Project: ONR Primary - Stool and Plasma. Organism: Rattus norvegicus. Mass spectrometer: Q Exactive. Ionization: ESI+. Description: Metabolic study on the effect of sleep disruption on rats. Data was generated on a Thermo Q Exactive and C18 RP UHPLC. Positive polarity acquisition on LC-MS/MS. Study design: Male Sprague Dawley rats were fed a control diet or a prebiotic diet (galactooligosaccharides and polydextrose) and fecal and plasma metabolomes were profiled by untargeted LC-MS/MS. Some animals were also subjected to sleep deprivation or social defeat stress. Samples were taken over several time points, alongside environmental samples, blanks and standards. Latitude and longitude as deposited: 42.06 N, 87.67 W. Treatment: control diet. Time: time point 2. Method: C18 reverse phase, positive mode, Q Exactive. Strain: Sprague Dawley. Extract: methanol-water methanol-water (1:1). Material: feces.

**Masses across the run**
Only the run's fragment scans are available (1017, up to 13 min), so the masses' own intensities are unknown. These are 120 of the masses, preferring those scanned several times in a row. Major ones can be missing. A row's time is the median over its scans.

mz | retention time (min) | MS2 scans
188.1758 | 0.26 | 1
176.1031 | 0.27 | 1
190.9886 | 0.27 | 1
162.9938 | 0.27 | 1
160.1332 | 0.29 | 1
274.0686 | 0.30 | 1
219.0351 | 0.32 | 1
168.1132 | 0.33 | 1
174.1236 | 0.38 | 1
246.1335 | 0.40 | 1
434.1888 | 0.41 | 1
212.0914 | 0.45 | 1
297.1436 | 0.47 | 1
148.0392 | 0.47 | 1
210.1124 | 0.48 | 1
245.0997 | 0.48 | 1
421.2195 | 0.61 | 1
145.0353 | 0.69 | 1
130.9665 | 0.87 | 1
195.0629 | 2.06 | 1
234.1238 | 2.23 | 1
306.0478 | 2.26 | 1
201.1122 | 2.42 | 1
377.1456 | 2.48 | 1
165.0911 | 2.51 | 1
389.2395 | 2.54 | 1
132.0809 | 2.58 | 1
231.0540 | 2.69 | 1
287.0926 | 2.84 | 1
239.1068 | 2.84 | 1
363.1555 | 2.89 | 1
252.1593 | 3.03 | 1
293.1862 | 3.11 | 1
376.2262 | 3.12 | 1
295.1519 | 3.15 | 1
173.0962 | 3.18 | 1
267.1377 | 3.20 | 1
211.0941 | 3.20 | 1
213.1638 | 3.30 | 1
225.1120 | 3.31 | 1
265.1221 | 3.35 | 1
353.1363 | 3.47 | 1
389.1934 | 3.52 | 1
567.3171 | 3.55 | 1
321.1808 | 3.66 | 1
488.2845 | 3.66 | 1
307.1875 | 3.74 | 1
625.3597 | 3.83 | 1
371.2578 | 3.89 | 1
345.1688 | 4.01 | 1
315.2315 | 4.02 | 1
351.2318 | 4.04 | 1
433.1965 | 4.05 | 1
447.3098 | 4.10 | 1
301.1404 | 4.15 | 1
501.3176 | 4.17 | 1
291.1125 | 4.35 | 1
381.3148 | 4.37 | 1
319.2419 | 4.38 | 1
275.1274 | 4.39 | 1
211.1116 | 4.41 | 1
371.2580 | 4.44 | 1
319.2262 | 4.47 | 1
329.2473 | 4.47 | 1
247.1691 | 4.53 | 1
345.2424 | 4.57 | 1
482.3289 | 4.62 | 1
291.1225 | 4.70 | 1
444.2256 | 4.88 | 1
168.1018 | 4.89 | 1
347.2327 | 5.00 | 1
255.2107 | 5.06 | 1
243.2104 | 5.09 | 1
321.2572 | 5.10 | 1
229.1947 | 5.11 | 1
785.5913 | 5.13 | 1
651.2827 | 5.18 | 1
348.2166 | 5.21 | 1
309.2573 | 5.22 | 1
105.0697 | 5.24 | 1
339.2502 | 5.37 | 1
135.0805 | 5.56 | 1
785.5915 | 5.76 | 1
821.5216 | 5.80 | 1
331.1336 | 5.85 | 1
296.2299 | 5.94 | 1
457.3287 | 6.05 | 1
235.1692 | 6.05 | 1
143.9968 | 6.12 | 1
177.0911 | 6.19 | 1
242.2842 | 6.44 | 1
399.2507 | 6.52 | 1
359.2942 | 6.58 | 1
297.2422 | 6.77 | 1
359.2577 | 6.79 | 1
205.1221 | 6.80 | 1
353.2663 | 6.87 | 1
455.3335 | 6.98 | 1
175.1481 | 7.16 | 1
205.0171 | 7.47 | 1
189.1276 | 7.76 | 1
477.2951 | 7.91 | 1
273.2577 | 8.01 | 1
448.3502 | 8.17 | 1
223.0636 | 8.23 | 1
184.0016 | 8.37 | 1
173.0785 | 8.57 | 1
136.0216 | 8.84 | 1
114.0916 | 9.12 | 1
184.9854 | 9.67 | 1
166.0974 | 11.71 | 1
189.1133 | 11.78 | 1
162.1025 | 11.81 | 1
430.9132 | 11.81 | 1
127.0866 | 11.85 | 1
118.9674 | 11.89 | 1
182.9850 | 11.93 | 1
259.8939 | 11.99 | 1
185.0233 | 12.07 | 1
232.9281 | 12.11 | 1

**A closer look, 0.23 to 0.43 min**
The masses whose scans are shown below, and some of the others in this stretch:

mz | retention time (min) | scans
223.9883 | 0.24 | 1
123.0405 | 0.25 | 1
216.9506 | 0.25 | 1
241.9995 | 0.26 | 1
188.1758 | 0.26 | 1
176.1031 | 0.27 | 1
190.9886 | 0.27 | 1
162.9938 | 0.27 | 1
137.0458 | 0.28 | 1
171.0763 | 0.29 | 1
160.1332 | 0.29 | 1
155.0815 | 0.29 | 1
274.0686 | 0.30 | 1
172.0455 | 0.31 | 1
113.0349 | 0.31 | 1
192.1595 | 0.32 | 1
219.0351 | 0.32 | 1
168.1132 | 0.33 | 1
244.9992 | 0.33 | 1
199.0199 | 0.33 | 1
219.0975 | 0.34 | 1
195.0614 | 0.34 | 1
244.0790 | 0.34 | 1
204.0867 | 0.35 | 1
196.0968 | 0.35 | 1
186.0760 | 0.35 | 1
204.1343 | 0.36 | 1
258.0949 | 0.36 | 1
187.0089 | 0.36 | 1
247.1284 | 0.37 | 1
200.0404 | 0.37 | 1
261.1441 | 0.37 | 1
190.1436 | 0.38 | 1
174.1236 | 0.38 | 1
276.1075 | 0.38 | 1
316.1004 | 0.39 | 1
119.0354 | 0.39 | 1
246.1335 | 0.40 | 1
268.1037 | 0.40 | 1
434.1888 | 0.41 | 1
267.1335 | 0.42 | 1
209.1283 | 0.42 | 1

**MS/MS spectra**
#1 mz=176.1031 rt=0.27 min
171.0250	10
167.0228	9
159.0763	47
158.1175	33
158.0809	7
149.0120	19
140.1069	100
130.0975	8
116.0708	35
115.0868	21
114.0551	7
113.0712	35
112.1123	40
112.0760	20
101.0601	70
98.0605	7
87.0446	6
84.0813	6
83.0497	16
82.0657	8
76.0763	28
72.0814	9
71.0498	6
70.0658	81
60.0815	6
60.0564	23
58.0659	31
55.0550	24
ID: Likely formula C6H13N3O3 ([M+H]+, ion C6H14N3O3+). (p = 0.94).
Structure candidates for C6H13N3O3 [M+H]+, most likely first:
0.30 Citrulline, NC(=O)NCCCC(N)C(=O)O
0.11 5-Guanidino-2-hydroxypentanoic acid, N=C(N)NCCCC(O)C(=O)O
0.59 not listed
Peak assignments:
55.0550 C4H7+
58.0659 C3H8N+
60.0815 C3H10N+
70.0658 C4H8N+
71.0498 C4H7O+
72.0814 C4H10N+
76.0763 C3H10NO+
82.0657 C5H8N+ (loss of CH6N2O3)
83.0497 C5H7O+ (loss of CH7N3O2)
84.0813 C5H10N+ (loss of CH4N2O3)
87.0446 C4H7O2+ (loss of C2H7N3O)
98.0605 C5H8NO+ (loss of CH6N2O2)
101.0601 C5H9O2+ (loss of CH5N3O)
113.0712 C5H9N2O+ (loss of CH5NO2)
114.0551 C5H8NO2+ (loss of CH6N2O)
115.0868 C5H11N2O+ (loss of CH3NO2)
116.0708 C5H10NO2+ (loss of CH4N2O)
130.0975 C5H12N3O+ (loss of CH2O2)
159.0763 C6H11N2O3+ (loss of NH3)

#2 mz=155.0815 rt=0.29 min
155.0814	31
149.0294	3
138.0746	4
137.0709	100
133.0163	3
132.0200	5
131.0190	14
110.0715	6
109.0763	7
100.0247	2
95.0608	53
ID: Likely formula C7H10N2O2 ([M+H]+, ion C7H11N2O2+). (p = 0.99).
Structure candidates for C7H10N2O2 [M+H]+, most likely first:
0.10 3-(1-methylimidazol-4-yl)propanoic acid, Cn1cnc(CCC(=O)O)c1
0.90 not listed
Peak assignments:
95.0608 C5H7N2+ (loss of C2H4O2)
109.0763 C6H9N2+ (loss of CH2O2)
137.0709 C7H9N2O+ (loss of H2O)
155.0814 C7H11N2O2+ (precursor)

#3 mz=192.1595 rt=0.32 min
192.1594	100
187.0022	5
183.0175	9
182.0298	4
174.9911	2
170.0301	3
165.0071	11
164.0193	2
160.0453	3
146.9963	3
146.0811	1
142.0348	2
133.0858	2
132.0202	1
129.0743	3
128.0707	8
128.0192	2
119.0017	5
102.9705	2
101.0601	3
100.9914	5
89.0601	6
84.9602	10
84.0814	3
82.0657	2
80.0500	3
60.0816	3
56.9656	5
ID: Best ion formula, uncertain: C9H22NO3+. A better scan would help confirm this.

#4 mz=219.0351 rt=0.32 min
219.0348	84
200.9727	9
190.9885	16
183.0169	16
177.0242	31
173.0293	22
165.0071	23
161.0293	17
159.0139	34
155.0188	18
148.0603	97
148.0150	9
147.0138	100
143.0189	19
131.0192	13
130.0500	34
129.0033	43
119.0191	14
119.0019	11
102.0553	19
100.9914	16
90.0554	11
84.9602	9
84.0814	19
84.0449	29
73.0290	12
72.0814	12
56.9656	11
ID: Neutral losses: C2H2O to 177.0242, CH2O2 to 173.0293, C2H4O2 to 159.0139, CH2O2 + H2O to 155.0188. Low-mass fragments fit 148.0603 C5H10NO4+. No confident formula. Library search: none.

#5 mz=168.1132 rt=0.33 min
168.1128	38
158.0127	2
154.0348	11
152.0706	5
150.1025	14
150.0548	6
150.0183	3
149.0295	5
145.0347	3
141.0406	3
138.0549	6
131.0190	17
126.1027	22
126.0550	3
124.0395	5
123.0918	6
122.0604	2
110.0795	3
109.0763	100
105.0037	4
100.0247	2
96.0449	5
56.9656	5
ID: Likely formula C8H13N3O ([M+H]+, ion C8H14N3O+). (p = 0.77).
Peak assignments:
96.0449 C5H6NO+ (loss of C3H8N2)
109.0763 C6H9N2+ (loss of C2H5NO)
123.0918 C7H11N2+ (loss of CH3NO)
126.1027 C6H12N3+ (loss of C2H2O)
150.1025 C8H12N3+ (loss of H2O)
168.1128 C8H14N3O+ (precursor)

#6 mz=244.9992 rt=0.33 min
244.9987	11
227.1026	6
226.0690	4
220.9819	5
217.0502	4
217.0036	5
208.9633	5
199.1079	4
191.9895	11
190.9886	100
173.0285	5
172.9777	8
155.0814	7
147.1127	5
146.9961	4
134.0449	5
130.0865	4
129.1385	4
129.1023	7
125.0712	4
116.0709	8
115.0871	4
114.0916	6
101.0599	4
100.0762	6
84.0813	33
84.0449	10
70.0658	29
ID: No confident formula. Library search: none.

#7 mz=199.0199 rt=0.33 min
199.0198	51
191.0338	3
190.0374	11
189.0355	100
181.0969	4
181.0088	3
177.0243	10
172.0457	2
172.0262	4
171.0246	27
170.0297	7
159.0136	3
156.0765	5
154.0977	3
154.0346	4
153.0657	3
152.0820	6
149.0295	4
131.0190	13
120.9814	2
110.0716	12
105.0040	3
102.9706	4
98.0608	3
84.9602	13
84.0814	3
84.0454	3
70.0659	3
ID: Neutral losses: CO to 171.0246. No confident formula. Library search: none.

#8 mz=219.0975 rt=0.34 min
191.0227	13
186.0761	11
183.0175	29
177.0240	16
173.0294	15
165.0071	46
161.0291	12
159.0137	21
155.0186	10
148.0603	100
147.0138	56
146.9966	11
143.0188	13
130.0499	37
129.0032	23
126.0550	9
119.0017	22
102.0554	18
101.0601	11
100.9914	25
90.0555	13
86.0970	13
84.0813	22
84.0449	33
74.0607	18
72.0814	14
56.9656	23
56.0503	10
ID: Likely formula C8H14N2O5 ([M+H]+, ion C8H15N2O5+).

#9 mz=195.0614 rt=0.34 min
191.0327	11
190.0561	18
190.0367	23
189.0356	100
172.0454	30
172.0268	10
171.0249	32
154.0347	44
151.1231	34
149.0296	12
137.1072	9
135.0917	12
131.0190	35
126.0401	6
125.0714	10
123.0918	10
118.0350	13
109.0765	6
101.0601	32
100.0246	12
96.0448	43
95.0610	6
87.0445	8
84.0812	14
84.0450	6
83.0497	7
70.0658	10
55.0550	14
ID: Low-mass fragments fit 125.0714 C6H9N2O+, 101.0601 C5H9O2+, 87.0445 C4H7O2+, 83.0497 C5H7O+. No confident formula. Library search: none.

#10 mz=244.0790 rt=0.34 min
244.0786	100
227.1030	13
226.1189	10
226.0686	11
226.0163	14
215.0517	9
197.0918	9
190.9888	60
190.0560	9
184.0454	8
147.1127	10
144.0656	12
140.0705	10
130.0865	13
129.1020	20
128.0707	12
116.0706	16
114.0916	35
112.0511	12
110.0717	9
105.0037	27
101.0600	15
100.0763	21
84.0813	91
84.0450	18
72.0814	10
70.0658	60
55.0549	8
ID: Likely formula C8H15NO6 ([M+Na]+, ion C8H15NNaO6+). (p = 0.89).
Structure candidates for C8H15NO6 [M+Na]+, most likely first:
0.21 CN(C=O)C1C(O)OC(CO)C(O)C1O
0.17 N-acetylglucosamine, CC(=O)NC1C(O)OC(CO)C(O)C1O
0.62 not listed
Peak assignments:
55.0549 C4H7+
70.0658 C4H8N+
72.0814 C4H10N+
84.0450 C4H6NO+
84.0813 C5H10N+
100.0763 C5H10NO+
101.0600 C5H9O2+
114.0916 C6H12NO+
116.0706 C5H10NO2+
128.0707 C6H10NO2+
130.0865 C6H12NO2+
140.0705 C7H10NO2+
144.0656 C6H10NO3+
226.0686 C8H13NNaO5+ (loss of H2O)
244.0786 C8H15NNaO6+ (precursor)

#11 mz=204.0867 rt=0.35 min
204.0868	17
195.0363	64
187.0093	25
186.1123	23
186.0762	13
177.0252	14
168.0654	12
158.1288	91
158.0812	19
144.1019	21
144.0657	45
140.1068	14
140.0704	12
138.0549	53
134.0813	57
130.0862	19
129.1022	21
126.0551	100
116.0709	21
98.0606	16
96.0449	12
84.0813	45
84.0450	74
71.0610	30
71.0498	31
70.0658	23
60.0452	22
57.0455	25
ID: Ion formula C8H14NO5+; adduct and structure open. (p = 1.00).
Peak assignments:
60.0452 C2H6NO+
70.0658 C4H8N+
71.0498 C4H7O+
84.0450 C4H6NO+
84.0813 C5H10N+
96.0449 C5H6NO+
98.0606 C5H8NO+
116.0709 C5H10NO2+ (loss of C3H4O3)
126.0551 C6H8NO2+ (loss of C2H6O3)
130.0862 C6H12NO2+ (loss of C2H2O3)
134.0813 C5H12NO3+ (loss of C3H2O2)
138.0549 C7H8NO2+
140.0704 C7H10NO2+ (loss of CH2O2 + H2O)
144.0657 C6H10NO3+ (loss of C2H4O2)
158.0812 C7H12NO3+ (loss of CH2O2)
168.0654 C8H10NO3+ (loss of 2 H2O)
186.0762 C8H12NO4+ (loss of H2O)
204.0868 C8H14NO5+ (precursor)

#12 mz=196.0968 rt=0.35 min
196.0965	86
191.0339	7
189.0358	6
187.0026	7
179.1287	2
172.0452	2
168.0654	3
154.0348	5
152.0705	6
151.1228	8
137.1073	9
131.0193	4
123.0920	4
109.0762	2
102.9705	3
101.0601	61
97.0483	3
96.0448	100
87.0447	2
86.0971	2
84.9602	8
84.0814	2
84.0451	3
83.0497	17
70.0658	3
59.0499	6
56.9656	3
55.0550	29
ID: Ion formula C10H14NO3+; adduct and structure open. (p = 0.99).
Structure candidates for C10H13NO3 [M+H]+, most likely first:
0.14 5-(4-oxo-1-pyridinyl)pentanoic acid, O=C(O)CCCCn1ccc(=O)cc1
0.03 O=C([O-])CCCC[n+]1cccc(O)c1 (in silico)
0.83 not listed
Peak assignments:
55.0550 C4H7+
59.0499 C3H7O+
83.0497 C5H7O+
96.0448 C5H6NO+
101.0601 C5H9O2+ (loss of C5H5NO)
152.0705 C8H10NO2+ (loss of C2H4O)
196.0965 C10H14NO3+ (precursor)

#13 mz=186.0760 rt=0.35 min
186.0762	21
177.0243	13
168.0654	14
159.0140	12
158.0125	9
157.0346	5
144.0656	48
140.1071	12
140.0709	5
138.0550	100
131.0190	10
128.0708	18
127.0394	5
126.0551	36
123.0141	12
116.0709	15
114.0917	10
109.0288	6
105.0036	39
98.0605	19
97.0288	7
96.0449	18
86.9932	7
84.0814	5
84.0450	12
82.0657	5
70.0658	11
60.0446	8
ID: Ion formula C8H12NO4+; adduct and structure open. (p = 1.00).
Structure candidates, most likely first:
0.27 N-acetylglucosamine, CC(=O)NC1C(O)OC(CO)C(O)C1O as [M+H-2H2O]+
0.07 CC(=O)NC1=CC(O)C(CO)OC1O as [M+H-H2O]+
0.06 CC(=O)NC1C2OCC(O2)C(O)C1O as [M+H-H2O]+
0.05 N-Acetyl-D-Mannosamine, CC(=O)NC(C=O)C(O)C(O)C(O)CO as [M+H-2H2O]+
0.03 CC(=O)NC1C(O)OC2COC1C2O as [M+H-H2O]+
0.52 not listed
Peak assignments:
60.0446 C2H6NO+
70.0658 C4H8N+
82.0657 C5H8N+
84.0450 C4H6NO+
84.0814 C5H10N+
96.0449 C5H6NO+ (loss of C3H6O3)
97.0288 C5H5O2+ (loss of C3H7NO2)
98.0605 C5H8NO+ (loss of C3H4O3)
109.0288 C6H5O2+ (loss of C2H7NO2)
114.0917 C6H12NO+ (loss of C2O3)
116.0709 C5H10NO2+ (loss of C3H2O2)
126.0551 C6H8NO2+ (loss of C2H4O2)
127.0394 C6H7O3+ (loss of C2H5NO)
128.0708 C6H10NO2+ (loss of C2H2O2)
138.0550 C7H8NO2+ (loss of CH4O2)
140.0709 C7H10NO2+ (loss of CH2O2)
144.0656 C6H10NO3+ (loss of C2H2O)
168.0654 C8H10NO3+ (loss of H2O)
186.0762 C8H12NO4+ (precursor)

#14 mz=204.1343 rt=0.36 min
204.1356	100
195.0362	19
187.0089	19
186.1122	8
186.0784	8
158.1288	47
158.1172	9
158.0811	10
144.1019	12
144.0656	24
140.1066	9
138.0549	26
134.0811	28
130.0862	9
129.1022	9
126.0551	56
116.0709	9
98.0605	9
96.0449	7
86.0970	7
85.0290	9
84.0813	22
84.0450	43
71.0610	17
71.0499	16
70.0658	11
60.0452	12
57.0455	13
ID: Likely formula C8H17N3O3 ([M+H]+, ion C8H18N3O3+). (p = 0.87).
Structure candidates for C8H17N3O3 [M+H]+, most likely first:
0.15 CN=C(NC)NCCCC(O)C(=O)O (in silico)
0.85 not listed
Peak assignments:
57.0455 C2H5N2+
60.0452 C2H6NO+
70.0658 C4H8N+
71.0499 C4H7O+
71.0610 C3H7N2+
84.0450 C4H6NO+
84.0813 C5H10N+
85.0290 C4H5O2+
86.0970 C5H12N+
96.0449 C5H6NO+
98.0605 C5H8NO+
116.0709 C5H10NO2+ (loss of C3H8N2O)
126.0551 C6H8NO2+
129.1022 C6H13N2O+ (loss of C2H5NO2)
130.0862 C6H12NO2+ (loss of C2H6N2O)
134.0811 C5H12NO3+ (loss of C3H6N2)
144.0656 C6H10NO3+ (loss of C2H8N2)
144.1019 C7H14NO2+ (loss of CH4N2O)
158.0811 C7H12NO3+ (loss of CH6N2)
158.1288 C7H16N3O+ (loss of CH2O2)
204.1356 C8H18N3O3+ (precursor)

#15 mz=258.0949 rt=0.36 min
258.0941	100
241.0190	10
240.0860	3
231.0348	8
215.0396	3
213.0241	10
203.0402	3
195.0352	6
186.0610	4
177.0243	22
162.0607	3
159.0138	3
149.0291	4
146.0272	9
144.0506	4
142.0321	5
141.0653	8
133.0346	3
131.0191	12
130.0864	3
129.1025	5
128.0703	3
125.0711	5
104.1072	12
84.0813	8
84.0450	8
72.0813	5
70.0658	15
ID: Ion formula C9H17NNaO6+; adduct and structure open. Another ion of the same compound would help confirm this. (p = 0.90).
Peak assignments:
70.0658 C4H8N+
72.0813 C4H10N+
84.0450 C4H6NO+
84.0813 C5H10N+
104.1072 C5H14NO+
128.0703 C6H10NO2+
130.0864 C6H12NO2+
258.0941 C9H17NNaO6+ (precursor)

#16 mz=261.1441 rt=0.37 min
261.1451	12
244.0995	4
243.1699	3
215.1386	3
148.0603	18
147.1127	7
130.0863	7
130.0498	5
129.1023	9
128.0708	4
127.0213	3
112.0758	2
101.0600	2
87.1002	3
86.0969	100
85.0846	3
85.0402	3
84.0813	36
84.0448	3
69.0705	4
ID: Formula C11H20N2O5, ion [M+H]+. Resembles Leu-Glu (CC(C)CC(N)C(=O)NC(CCC(=O)O)C(=O)O) but not peak for peak; possibly an isomer. Belongs to Carboxylic acids and derivatives.
Peak assignments:
69.0705 C5H9+
84.0448 C4H6NO+
84.0813 C5H10N+
86.0969 C5H12N+
129.1023 C6H13N2O+
130.0498 C5H8NO3+
130.0863 C6H12NO2+
147.1127 C6H15N2O2+
148.0603 C5H10NO4+
215.1386 C10H19N2O3+ (loss of CH2O2)
261.1451 C11H21N2O5+ (precursor)

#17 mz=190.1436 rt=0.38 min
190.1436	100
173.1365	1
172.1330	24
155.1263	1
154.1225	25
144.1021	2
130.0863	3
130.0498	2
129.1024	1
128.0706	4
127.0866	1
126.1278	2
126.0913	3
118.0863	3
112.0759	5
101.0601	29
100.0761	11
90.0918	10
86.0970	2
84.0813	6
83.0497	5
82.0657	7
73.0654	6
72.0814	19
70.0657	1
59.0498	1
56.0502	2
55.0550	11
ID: Likely formula C9H19NO3 ([M+H]+, ion C9H20NO3+). (p = 0.99).
Structure candidates for C9H19NO3 [M+H]+, most likely first:
0.08 CC(O)C(C)NCCCCC(=O)O (in silico)
0.07 5-(4-hydroxybutylamino)pentanoic acid, O=C(O)CCCCNCCCCO
0.85 not listed
Peak assignments:
55.0550 C4H7+
56.0502 C3H6N+
59.0498 C3H7O+
72.0814 C4H10N+
73.0654 C4H9O+
82.0657 C5H8N+
83.0497 C5H7O+
84.0813 C5H10N+
86.0970 C5H12N+
90.0918 C4H12NO+
100.0761 C5H10NO+ (loss of C4H10O2)
101.0601 C5H9O2+ (loss of C4H11NO)
112.0759 C6H10NO+
118.0863 C5H12NO2+ (loss of C4H8O)
126.0913 C7H12NO+
126.1278 C8H16N+ (loss of CH2O2 + H2O)
128.0706 C6H10NO2+
130.0863 C6H12NO2+ (loss of C3H8O)
144.1021 C7H14NO2+ (loss of C2H6O)
154.1225 C9H16NO+ (loss of 2 H2O)
172.1330 C9H18NO2+ (loss of H2O)
190.1436 C9H20NO3+ (precursor)

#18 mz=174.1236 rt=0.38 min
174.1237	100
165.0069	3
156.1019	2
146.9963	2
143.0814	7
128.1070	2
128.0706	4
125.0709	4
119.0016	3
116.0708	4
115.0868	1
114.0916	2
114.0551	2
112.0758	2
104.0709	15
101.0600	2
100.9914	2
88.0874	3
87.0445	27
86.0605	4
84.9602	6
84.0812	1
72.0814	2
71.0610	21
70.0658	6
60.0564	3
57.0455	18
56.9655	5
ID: Likely formula C7H15N3O2 ([M+H]+, ion C7H16N3O2+). (p = 0.91). Class: Carboxylic acids and derivatives.
Structure candidates for C7H15N3O2 [M+H]+, most likely first:
0.21 CN=C(NC)NCCCC(=O)O (in silico)
0.79 not listed
Peak assignments:
57.0455 C2H5N2+
70.0658 C4H8N+
71.0610 C3H7N2+
72.0814 C4H10N+
84.0812 C5H10N+ (loss of C2H6N2O2)
86.0605 C4H8NO+ (loss of C3H8N2O)
87.0445 C4H7O2+ (loss of C3H9N3)
88.0874 C3H10N3+ (loss of C4H6O2)
101.0600 C5H9O2+ (loss of C2H7N3)
104.0709 C4H10NO2+ (loss of C3H6N2)
112.0758 C6H10NO+ (loss of CH6N2O)
114.0551 C5H8NO2+ (loss of C2H8N2)
114.0916 C6H12NO+ (loss of CH4N2O)
115.0868 C5H11N2O+ (loss of C2H5NO)
116.0708 C5H10NO2+ (loss of C2H6N2)
125.0709 C6H9N2O+
128.0706 C6H10NO2+ (loss of CH6N2)
143.0814 C6H11N2O2+ (loss of CH5N)
174.1237 C7H16N3O2+ (precursor)

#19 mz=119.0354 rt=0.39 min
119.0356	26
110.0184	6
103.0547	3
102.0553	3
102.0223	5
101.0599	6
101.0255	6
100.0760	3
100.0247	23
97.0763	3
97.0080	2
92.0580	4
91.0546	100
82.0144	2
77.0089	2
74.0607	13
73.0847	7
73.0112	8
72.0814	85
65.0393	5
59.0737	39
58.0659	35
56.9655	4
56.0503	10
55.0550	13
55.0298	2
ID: Ion formula C5H3N4+; adduct and structure open. Another ion of the same compound would help confirm this.

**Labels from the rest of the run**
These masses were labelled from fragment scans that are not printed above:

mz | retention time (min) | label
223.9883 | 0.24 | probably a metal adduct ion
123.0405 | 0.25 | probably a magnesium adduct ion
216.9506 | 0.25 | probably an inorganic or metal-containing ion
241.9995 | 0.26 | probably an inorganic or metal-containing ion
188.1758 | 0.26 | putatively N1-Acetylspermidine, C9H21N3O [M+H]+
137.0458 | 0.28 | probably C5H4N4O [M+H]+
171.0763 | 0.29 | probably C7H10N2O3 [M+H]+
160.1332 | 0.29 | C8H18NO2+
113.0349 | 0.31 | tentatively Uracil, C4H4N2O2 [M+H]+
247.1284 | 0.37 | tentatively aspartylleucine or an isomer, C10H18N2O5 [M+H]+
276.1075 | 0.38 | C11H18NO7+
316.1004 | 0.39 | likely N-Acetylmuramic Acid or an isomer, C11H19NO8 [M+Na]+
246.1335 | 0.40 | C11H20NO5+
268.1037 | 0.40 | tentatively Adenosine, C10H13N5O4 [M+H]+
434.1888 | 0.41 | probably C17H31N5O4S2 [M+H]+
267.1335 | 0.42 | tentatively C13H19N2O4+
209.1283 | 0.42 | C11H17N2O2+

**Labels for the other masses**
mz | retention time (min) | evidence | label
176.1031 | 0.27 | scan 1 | probably C6H13N3O3 [M+H]+
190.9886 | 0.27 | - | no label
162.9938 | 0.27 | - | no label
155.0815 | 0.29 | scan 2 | probably C7H10N2O2 [M+H]+
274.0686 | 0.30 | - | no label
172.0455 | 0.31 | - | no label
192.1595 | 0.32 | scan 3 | tentatively C9H22NO3+
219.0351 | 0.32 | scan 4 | no label
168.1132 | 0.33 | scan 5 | probably C8H13N3O [M+H]+
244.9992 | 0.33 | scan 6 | no label
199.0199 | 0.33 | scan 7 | no label
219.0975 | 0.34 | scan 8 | probably C8H14N2O5 [M+H]+
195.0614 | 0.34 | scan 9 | no label
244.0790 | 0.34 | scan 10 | probably C8H15NO6 [M+Na]+
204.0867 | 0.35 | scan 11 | C8H14NO5+
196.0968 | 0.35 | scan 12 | C10H14NO3+
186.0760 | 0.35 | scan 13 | C8H12NO4+
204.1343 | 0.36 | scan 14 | probably C8H17N3O3 [M+H]+
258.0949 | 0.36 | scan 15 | probably C9H17NNaO6+
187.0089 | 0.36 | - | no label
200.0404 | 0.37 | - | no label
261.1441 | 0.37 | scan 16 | tentatively Leu-Glu or an isomer, C11H20N2O5 [M+H]+
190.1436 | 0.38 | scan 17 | probably C9H19NO3 [M+H]+
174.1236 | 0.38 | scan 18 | probably C7H15N3O2 [M+H]+
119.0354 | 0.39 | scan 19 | probably C5H3N4+